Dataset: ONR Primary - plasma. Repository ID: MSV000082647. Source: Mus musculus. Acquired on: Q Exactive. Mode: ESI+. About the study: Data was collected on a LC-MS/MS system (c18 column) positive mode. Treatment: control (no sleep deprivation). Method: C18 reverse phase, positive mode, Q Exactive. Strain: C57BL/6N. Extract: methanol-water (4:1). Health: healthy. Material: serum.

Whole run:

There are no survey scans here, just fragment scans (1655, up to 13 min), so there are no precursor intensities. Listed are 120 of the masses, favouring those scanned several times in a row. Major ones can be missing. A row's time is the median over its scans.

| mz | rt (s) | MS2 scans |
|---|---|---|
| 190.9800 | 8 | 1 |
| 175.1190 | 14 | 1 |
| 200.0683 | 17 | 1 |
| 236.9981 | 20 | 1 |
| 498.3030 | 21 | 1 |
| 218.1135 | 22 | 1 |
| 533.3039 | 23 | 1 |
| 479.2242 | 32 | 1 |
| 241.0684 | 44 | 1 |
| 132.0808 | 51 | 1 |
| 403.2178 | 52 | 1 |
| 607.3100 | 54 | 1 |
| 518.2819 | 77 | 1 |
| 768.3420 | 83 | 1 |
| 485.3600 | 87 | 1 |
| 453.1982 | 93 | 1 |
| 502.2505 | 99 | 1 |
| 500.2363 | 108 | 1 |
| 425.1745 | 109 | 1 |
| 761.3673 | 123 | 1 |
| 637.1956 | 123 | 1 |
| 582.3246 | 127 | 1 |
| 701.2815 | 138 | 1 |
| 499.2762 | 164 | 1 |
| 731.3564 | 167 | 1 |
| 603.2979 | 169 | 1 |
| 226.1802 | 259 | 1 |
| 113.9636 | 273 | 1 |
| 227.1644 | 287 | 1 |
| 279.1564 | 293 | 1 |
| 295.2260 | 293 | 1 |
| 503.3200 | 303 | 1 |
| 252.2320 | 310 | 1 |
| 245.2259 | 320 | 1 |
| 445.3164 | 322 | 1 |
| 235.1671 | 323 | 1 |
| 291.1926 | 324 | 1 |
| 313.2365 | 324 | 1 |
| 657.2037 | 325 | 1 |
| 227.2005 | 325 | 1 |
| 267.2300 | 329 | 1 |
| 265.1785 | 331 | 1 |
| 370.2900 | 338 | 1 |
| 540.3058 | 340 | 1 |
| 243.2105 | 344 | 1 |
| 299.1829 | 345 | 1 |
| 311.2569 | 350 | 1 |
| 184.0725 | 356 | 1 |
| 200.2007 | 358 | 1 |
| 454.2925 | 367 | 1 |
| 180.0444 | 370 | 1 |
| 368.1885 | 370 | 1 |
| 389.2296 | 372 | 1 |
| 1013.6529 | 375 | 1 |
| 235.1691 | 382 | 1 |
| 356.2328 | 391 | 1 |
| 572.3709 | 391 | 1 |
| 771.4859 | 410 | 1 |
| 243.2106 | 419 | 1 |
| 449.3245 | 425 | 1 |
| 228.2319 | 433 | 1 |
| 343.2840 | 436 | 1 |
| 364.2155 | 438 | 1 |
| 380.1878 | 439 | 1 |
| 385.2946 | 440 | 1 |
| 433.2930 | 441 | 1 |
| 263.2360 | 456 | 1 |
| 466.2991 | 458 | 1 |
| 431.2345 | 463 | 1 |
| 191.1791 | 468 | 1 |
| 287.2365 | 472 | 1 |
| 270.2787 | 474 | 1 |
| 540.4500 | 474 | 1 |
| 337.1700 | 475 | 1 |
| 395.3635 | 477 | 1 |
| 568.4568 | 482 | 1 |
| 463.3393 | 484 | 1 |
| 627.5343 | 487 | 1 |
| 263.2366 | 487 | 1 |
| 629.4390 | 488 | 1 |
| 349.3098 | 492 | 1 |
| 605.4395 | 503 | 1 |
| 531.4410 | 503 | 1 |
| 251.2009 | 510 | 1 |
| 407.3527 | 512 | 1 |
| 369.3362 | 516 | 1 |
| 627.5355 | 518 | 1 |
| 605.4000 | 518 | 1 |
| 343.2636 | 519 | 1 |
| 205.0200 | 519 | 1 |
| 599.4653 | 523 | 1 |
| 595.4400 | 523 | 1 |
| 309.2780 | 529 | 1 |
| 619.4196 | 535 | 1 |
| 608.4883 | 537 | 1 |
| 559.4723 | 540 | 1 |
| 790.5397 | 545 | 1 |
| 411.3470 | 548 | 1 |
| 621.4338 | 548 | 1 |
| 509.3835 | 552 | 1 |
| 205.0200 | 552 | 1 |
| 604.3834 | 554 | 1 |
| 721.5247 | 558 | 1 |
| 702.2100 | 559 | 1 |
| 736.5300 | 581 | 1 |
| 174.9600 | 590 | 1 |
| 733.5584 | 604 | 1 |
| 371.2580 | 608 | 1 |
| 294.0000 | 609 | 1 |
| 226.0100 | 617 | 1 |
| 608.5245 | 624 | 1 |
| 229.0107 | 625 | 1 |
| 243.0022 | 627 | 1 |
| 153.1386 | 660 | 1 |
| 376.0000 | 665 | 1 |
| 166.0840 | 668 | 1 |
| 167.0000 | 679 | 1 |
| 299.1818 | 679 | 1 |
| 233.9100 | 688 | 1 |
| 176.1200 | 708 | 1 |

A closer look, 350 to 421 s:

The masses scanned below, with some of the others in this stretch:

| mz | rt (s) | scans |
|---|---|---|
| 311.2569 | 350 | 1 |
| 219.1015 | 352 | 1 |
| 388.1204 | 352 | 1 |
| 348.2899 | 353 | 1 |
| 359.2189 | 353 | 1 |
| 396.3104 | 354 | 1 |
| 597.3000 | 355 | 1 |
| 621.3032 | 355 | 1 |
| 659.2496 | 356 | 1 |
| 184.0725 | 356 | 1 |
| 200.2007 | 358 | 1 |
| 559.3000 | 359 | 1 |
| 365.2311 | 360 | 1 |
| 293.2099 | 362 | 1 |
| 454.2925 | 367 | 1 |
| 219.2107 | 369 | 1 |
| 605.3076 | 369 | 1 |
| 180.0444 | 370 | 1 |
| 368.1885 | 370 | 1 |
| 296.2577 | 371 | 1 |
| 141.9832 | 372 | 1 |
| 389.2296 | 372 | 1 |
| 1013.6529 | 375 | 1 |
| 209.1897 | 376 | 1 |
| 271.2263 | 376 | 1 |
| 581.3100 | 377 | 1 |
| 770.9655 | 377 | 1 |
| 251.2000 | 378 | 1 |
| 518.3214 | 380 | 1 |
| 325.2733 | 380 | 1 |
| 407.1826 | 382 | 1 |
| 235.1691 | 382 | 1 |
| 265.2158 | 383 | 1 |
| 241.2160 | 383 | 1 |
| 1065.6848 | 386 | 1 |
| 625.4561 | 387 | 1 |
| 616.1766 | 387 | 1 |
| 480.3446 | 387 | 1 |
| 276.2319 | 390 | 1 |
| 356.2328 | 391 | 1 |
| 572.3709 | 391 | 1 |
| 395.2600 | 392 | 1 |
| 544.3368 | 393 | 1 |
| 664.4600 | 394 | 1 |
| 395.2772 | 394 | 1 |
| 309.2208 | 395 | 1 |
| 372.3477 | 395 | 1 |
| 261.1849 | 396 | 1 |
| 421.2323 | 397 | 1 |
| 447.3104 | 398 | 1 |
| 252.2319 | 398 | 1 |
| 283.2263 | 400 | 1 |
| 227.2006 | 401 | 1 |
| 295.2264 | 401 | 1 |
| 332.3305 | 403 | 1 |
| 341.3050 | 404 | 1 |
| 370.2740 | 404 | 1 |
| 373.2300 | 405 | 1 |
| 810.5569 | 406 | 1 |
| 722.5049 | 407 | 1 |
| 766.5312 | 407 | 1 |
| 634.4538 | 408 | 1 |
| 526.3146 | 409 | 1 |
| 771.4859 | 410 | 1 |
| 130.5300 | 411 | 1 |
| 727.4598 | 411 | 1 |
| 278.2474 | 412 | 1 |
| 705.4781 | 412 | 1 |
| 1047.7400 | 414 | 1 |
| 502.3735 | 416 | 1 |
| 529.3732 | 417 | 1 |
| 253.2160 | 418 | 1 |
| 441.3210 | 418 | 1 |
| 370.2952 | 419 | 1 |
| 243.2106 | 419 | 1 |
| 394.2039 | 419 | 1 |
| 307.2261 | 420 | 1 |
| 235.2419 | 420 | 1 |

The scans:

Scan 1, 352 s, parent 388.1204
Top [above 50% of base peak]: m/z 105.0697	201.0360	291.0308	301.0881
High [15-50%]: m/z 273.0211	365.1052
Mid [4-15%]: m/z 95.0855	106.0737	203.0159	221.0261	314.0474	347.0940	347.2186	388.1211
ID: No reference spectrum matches. Formula: undetermined. Small ions: 105.0697 C8H9+, 95.0855 C7H11+.

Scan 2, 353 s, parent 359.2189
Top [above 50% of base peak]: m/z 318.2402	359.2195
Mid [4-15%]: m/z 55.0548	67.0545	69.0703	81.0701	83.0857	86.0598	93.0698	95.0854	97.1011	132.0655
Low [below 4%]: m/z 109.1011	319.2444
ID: Best ion formula, uncertain: C20H32NaO4+.

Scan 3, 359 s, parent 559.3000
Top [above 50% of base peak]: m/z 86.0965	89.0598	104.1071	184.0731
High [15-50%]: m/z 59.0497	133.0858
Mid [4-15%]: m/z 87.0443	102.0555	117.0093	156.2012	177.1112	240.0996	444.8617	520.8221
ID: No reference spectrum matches. Formula candidates: C30H43N2O8+, score 0.09. Small ions: 133.0858 C6H13O3+, 104.1071 C5H14NO+, 89.0598 C4H9O2+, 86.0965 C5H12N+, 59.0497 C3H7O+. Commonly read as 133.0858 (polyethylene glycol unit), 104.1071 (choline), 89.0598 (polyethylene glycol unit), though other structures fit.

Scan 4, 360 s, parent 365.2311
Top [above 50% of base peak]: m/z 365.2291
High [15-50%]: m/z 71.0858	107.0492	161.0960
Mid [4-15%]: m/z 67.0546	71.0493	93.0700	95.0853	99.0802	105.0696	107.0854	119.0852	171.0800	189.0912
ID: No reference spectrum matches. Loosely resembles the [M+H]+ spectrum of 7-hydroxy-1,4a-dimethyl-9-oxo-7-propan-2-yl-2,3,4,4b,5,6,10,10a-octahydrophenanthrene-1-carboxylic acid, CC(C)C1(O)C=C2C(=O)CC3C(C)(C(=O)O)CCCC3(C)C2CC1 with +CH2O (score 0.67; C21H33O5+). Formula candidates: C21H33O5+, score 0.67. Small ions: 107.0492 C7H7O+, 95.0853 C7H11+, 93.0700 C7H9+, 71.0858 C5H11+, 67.0546 C5H7+.

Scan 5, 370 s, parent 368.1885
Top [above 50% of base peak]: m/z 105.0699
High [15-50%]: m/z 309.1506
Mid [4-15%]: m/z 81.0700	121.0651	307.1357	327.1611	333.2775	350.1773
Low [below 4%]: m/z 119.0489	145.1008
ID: Fragment formulas: 350.1773 C19H28NO3S+, 327.1611 C17H27O4S+, 309.1506 C17H25O3S+, 105.0699 C8H9+. Best formula C19H29NO4S as [M+H]+; not identified further.

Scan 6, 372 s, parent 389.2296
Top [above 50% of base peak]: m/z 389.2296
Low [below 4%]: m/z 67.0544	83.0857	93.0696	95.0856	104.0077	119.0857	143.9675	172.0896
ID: Fragment formulas: 119.0857 C9H11+, 95.0856 C7H11+, 93.0696 C7H9+, 83.0857 C6H11+. Best ion formula, uncertain: C21H34NaO5+.

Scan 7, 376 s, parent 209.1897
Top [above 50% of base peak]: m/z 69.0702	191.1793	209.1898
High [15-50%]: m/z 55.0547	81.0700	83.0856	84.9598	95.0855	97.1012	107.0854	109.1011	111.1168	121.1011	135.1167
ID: Composition C14H25O+; not identified further. Class: Fatty Acyls.

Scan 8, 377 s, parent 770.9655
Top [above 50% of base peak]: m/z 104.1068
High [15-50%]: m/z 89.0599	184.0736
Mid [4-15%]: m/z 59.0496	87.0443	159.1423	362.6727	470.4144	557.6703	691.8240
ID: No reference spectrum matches. Formula: undetermined. Small ions: 104.1068 C5H14NO+, 89.0599 C4H9O2+, 87.0443 C4H7O2+, 59.0496 C3H7O+. Commonly read as 104.1068 (choline), 89.0599 (polyethylene glycol unit), though other structures fit.

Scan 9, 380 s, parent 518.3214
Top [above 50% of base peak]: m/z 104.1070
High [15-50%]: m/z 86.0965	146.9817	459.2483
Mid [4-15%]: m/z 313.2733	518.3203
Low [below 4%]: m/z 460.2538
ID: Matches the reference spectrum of LPC 16:0: C24H50NO7P, ion [M+Na]+. The spectrum gives chain length, not branching or attachment site. Class: lysophosphatidylcholine.

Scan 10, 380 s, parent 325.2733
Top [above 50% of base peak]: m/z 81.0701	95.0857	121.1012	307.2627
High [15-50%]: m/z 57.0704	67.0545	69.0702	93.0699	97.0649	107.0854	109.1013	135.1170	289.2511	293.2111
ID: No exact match. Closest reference: FA 16:1 ([M+H-H2O]+ 237.2213), shifted by +88.0524 (+C4H8O2). That gives C20H37O3+. The formula is firmer than the structure.

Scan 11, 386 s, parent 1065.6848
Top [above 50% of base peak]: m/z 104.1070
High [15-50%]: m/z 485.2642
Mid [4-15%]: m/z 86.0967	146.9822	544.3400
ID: Composition C52H104N2NaO14P2+; not identified further. Class: Glycerophospholipids.

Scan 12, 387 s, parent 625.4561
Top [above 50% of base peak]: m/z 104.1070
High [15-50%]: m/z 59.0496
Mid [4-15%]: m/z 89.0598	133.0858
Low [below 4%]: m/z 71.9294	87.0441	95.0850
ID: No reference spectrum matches. Formula candidates: C38H61N2O5+, score 0.21. Small ions: 133.0858 C6H13O3+, 104.1070 C5H14NO+, 89.0598 C4H9O2+, 59.0496 C3H7O+. Commonly read as 104.1070 (choline), though other structures fit.

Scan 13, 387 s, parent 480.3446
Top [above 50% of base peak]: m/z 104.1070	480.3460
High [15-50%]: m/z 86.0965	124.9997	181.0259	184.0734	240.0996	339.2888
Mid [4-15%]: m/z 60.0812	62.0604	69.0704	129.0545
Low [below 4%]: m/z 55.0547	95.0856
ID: C24H51NO6P+; most likely C24H50NO6P as [M+H]+. No structure assigned. Class: Glycerophospholipids.

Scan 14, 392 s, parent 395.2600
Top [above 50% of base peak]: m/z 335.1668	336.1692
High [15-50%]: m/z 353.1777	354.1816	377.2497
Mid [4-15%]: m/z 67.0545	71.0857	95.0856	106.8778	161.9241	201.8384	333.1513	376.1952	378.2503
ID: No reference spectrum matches. Formula: undetermined. Mass differences fit H2O to 377.2497. Small ions: 95.0856 C7H11+, 71.0857 C5H11+, 67.0545 C5H7+.

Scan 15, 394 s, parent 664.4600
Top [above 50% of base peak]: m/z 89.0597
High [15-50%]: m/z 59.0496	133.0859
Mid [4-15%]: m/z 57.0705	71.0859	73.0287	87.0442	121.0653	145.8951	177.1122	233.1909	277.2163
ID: Tentatively Oxtoxynol-10, CC(C)(C)CC(C)(C)c1ccc(OCCOCCOCCOCCOCCOCCOCCOCCOCCOCCO)cc1 (C34H62O11, [M+NH4]+). Class: Benzene and substituted derivatives.
Candidates for C34H62O11 [M+NH4]+, with the chance of each: Oxtoxynol-10, CC(C)(C)CC(C)(C)c1ccc(OCCOCCOCCOCCOCCOCCOCCOCCOCCOCCO)cc1 54%; not listed 46%

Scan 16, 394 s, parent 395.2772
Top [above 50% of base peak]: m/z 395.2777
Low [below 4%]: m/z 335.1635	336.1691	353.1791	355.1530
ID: Best ion formula, uncertain: C21H40NaO5+. This ion alone may not settle the call.

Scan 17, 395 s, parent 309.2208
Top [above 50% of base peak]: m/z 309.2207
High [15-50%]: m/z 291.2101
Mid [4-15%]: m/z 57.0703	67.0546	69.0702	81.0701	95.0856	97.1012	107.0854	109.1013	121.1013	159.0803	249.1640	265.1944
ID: Fragment formulas: 291.2101 C22H27+, 81.0701 C6H9+. Best ion formula, uncertain: C22H29O+.

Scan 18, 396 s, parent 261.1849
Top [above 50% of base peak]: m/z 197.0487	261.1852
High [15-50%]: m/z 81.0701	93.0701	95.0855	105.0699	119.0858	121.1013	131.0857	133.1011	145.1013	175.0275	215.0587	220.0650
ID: Composition C17H25O2+; not identified further.

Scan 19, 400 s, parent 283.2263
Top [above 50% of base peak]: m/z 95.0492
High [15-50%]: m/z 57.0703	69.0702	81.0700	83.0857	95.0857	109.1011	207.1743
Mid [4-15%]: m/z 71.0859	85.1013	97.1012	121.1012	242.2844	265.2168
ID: Assigned ions: 95.0857 C7H11+, 95.0492 C6H7O+, 83.0857 C6H11+, 81.0700 C6H9+, 69.0702 C5H9+, 57.0703 C4H9+. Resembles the [M+H]+ spectrum of FA 16:1 (m/z 255.2319); the precursor differs by +CO. That gives C17H30O3 ([M+H]+). Treat the relationship as a lead only.

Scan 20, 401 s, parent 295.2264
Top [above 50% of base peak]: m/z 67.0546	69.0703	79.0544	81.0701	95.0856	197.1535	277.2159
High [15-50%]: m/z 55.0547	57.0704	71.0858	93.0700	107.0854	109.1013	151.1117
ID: Fragment formulas: 277.2159 C18H29O2+, 81.0701 C6H9+. Composition C18H31O3+; not identified further.

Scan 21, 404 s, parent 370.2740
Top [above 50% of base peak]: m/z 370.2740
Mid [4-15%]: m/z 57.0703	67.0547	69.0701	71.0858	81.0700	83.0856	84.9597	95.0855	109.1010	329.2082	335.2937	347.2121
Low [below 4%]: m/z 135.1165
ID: Composition C24H36NO2+; not identified further. This ion alone may not settle the call.

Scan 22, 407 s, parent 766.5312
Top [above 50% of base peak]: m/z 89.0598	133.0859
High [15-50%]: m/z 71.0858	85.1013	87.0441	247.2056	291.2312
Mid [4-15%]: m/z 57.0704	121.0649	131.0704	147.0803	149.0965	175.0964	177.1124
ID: Assigned product ions: 291.2312 C19H31O2+, 133.0859 C6H13O3+, 89.0598 C4H9O2+, 87.0441 C4H7O2+, 85.1013 C6H13+, 71.0858 C5H11+. Tentatively CCCCCCCCCc1ccc(OCCOCCOCCOCCOCCOCCOCCOCCOCCOCCOCCOCCO)cc1 or a related isomer (C39H72O13, [M+NH4]+). Class: Phenol ethers.
Candidates for C39H72O13 [M+NH4]+, with the chance of each: CCCCCCCCCc1ccc(OCCOCCOCCOCCOCCOCCOCCOCCOCCOCCOCCOCCO)cc1 34%; CCCCCCC(C)(C)c1ccc(OCCOCCOCCOCCOCCOCCOCCOCCOCCOCCOCCOCCO)cc1 10%; CCC(C)CCC(CC)c1ccc(OCCOCCOCCOCCOCCOCCOCCOCCOCCOCCOCCOCCO)cc1 6%; CCCCC(CCCC)c1ccc(OCCOCCOCCOCCOCCOCCOCCOCCOCCOCCOCCOCCO)cc1 3%; not listed 47%

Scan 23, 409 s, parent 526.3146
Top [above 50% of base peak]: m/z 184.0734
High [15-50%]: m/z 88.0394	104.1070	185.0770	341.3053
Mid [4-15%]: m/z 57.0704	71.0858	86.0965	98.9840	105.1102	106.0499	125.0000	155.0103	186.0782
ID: Tentatively the lipid LPS 18:0 (C24H48NO9P, [M+H]+).

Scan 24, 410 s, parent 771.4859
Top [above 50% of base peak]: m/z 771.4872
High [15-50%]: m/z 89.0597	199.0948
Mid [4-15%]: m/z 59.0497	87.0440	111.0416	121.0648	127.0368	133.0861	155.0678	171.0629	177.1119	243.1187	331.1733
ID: Appears at about the same time as scan 22, and together they fit one molecule, C39H72O13, as [M+NH4]+ there and [M+Na]+ here. The ion is then C39H72NaO13+.
Candidates for C39H72O13 [M+Na]+, with the chance of each: CCCCCCC(C)(C)c1ccc(OCCOCCOCCOCCOCCOCCOCCOCCOCCOCCOCCOCCO)cc1 11%; CCCCCCCCCc1ccc(OCCOCCOCCOCCOCCOCCOCCOCCOCCOCCOCCOCCO)cc1 9%; not listed 80%

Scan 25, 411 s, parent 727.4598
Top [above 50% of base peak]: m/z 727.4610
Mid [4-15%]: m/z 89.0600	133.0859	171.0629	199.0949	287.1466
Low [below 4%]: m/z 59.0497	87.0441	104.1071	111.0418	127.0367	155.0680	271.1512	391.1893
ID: Best ion formula, uncertain: C37H68NaO12+. A better scan would help confirm this.
Candidates for C37H68O12 [M+Na]+, with the chance of each: CCCCCCCCCc1ccc(OCCOCCOCCOCCOCCOCCOCCOCCOCCOCCOCCO)cc1 27%; not listed 73%

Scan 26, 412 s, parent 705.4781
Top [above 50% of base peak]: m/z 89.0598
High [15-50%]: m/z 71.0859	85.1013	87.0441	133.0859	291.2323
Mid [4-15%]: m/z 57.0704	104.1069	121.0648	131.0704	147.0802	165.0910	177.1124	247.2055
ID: Tentatively CCCCCCCCCc1ccc(OCCOCCOCCOCCOCCOCCOCCOCCOCCOCCOCCO)cc1 or a related isomer (C37H68O12, [M+H]+). Class: Phenol ethers.
Candidates for C37H68O12 [M+H]+, with the chance of each: CCCCCCCCCc1ccc(OCCOCCOCCOCCOCCOCCOCCOCCOCCOCCOCCO)cc1 30%; not listed 70%

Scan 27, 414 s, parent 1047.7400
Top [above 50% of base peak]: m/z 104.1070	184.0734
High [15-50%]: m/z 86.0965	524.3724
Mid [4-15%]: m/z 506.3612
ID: Fragment formulas: 184.0734 C5H15NO4P+, 104.1070 C5H14NO+, 86.0965 C5H12N+. Composition C52H109N2O14P2+; not identified further. Class: Glycerophospholipids.

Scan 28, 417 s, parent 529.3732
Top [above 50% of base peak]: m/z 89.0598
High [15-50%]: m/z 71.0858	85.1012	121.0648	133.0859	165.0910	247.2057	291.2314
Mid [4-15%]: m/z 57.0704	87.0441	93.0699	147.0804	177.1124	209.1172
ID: C29H53O8+; most likely C29H52O8 as [M+H]+. No structure assigned. Class: Phenol ethers.
Candidates for C29H52O8 [M+H]+, with the chance of each: CCCCCCCCCc1ccc(OCCOCCOCCOCCOCCOCCOCCO)cc1 43%; CCCCCCC(C)(C)c1ccc(OCCOCCOCCOCCOCCOCCOCCO)cc1 5%; CCCCCCCCCc1ccccc1OCCOCCOCCOCCOCCOCCOCCO 3%; not listed 49%

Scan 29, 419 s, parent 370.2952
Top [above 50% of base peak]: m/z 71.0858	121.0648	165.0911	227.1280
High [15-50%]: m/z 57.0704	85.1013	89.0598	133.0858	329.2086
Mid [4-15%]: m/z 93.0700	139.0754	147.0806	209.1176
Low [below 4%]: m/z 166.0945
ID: Assigned ions: 227.1280 C12H19O4+, 121.0648 C8H9O+. C21H40NO4+; most likely C21H36O4 as [M+NH4]+. No structure assigned. Class: Phenol ethers.
Candidates for C21H36O4 [M+NH4]+, with the chance of each: CCCCCCC(C)(C)c1ccc(OCCOCCOCCO)cc1 29%; not listed 71%

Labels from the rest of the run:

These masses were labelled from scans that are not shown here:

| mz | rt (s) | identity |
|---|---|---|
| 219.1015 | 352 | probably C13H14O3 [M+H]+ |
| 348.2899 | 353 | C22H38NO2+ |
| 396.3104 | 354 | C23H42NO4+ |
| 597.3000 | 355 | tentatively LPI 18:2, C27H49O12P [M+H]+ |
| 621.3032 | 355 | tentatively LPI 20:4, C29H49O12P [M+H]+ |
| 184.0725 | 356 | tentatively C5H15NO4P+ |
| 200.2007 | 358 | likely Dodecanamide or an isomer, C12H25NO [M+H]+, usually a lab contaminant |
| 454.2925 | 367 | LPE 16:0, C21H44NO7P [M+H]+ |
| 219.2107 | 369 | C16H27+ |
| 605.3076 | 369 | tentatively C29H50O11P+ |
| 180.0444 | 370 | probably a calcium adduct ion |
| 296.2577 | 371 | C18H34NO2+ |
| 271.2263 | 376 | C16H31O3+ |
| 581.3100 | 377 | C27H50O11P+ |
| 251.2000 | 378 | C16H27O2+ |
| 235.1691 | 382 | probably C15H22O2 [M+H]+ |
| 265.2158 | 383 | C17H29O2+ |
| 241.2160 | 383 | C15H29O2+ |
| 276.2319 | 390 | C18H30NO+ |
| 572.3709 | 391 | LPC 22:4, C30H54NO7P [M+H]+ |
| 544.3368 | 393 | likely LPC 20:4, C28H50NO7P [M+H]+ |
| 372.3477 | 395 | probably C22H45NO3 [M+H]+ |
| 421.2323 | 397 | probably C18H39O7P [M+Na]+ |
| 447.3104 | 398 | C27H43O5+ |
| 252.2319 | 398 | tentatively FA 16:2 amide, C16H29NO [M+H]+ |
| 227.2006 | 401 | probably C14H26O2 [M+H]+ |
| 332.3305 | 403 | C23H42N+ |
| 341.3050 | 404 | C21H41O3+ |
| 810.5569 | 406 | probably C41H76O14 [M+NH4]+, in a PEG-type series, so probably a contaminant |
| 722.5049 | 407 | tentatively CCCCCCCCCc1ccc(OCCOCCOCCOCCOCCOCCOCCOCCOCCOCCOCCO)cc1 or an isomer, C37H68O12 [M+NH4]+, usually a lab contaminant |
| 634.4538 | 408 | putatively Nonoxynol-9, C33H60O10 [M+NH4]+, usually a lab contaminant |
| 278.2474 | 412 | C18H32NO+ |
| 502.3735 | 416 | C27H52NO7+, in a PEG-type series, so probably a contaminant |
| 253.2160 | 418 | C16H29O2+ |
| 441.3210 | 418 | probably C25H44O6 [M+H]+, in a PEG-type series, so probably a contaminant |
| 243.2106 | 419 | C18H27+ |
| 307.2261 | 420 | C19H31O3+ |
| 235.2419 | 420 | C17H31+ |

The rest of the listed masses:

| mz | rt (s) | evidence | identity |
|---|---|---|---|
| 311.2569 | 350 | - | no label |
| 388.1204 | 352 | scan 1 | no label |
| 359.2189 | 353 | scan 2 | tentatively C20H32NaO4+ |
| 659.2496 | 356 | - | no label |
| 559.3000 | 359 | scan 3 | no label |
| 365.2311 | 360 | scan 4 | no label |
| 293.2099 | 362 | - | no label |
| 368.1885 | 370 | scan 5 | probably C19H29NO4S [M+H]+ |
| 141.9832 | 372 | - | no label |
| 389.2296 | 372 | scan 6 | tentatively C21H34NaO5+ |
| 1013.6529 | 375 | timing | probably [2M+Na]+ of the molecule that gives 518.3214 (putatively LPC 16:0) |
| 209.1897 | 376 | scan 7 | C14H25O+ |
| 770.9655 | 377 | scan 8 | no label |
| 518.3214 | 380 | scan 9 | putatively LPC 16:0, C24H50NO7P [M+Na]+ |
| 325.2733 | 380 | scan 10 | C20H37O3+ |
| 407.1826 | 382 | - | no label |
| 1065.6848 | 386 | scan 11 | C52H104N2NaO14P2+ |
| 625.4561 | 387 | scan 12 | no label |
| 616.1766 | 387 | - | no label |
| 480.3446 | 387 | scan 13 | probably C24H50NO6P [M+H]+ |
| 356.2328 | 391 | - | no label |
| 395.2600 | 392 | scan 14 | no label |
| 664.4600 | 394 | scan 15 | tentatively Oxtoxynol-10, C34H62O11 [M+NH4]+, usually a lab contaminant |
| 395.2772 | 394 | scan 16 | tentatively C21H40NaO5+ |
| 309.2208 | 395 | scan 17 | tentatively C22H29O+ |
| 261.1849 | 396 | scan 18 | C17H25O2+ |
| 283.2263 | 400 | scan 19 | probably C17H30O3 [M+H]+ |
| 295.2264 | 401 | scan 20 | C18H31O3+ |
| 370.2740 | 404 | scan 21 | probably C24H36NO2+ |
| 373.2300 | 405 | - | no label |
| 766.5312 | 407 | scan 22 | tentatively CCCCCCCCCc1ccc(OCCOCCOCCOCCOCCOCCOCCOCCOCCOCCOCCOCCO)cc1 or an isomer, C39H72O13 [M+NH4]+, usually a lab contaminant |
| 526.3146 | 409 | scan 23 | tentatively LPS 18:0, C24H48NO9P [M+H]+ |
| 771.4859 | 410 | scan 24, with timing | probably [M+Na]+ of the molecule that gives 766.5312 (C39H72O13), usually a lab contaminant |
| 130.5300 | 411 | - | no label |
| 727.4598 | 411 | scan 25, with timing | probably [M+Na]+ of the molecule that gives 705.4781 (C37H68O12), usually a lab contaminant |
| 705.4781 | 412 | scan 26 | tentatively CCCCCCCCCc1ccc(OCCOCCOCCOCCOCCOCCOCCOCCOCCOCCOCCO)cc1 or an isomer, C37H68O12 [M+H]+, usually a lab contaminant |
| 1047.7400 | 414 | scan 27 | C52H109N2O14P2+ |
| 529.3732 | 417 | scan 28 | probably C29H52O8 [M+H]+, in a PEG-type series, so probably a contaminant |
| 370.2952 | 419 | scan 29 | probably C21H36O4 [M+NH4]+, in a PEG-type series, so probably a contaminant |
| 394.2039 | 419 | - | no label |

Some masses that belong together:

- At 380 s, 2 masses probably come from one molecule, putatively LPC 16:0 (C24H50NO7P): 518.3214 [M+Na]+ and 1013.6529 [2M+Na]+.
- At 407 s, 2 masses probably come from one molecule, tentatively CCCCCCCCCc1ccc(OCCOCCOCCOCCOCCOCCOCCOCCOCCOCCOCCOCCO)cc1 or an isomer (C39H72O13), usually a lab contaminant: 766.5312 [M+NH4]+ and 771.4859 [M+Na]+.
- At 412 s, 2 masses probably come from one molecule, tentatively CCCCCCCCCc1ccc(OCCOCCOCCOCCOCCOCCOCCOCCOCCOCCOCCO)cc1 or an isomer (C37H68O12), usually a lab contaminant: 705.4781 [M+H]+ and 727.4598 [M+Na]+.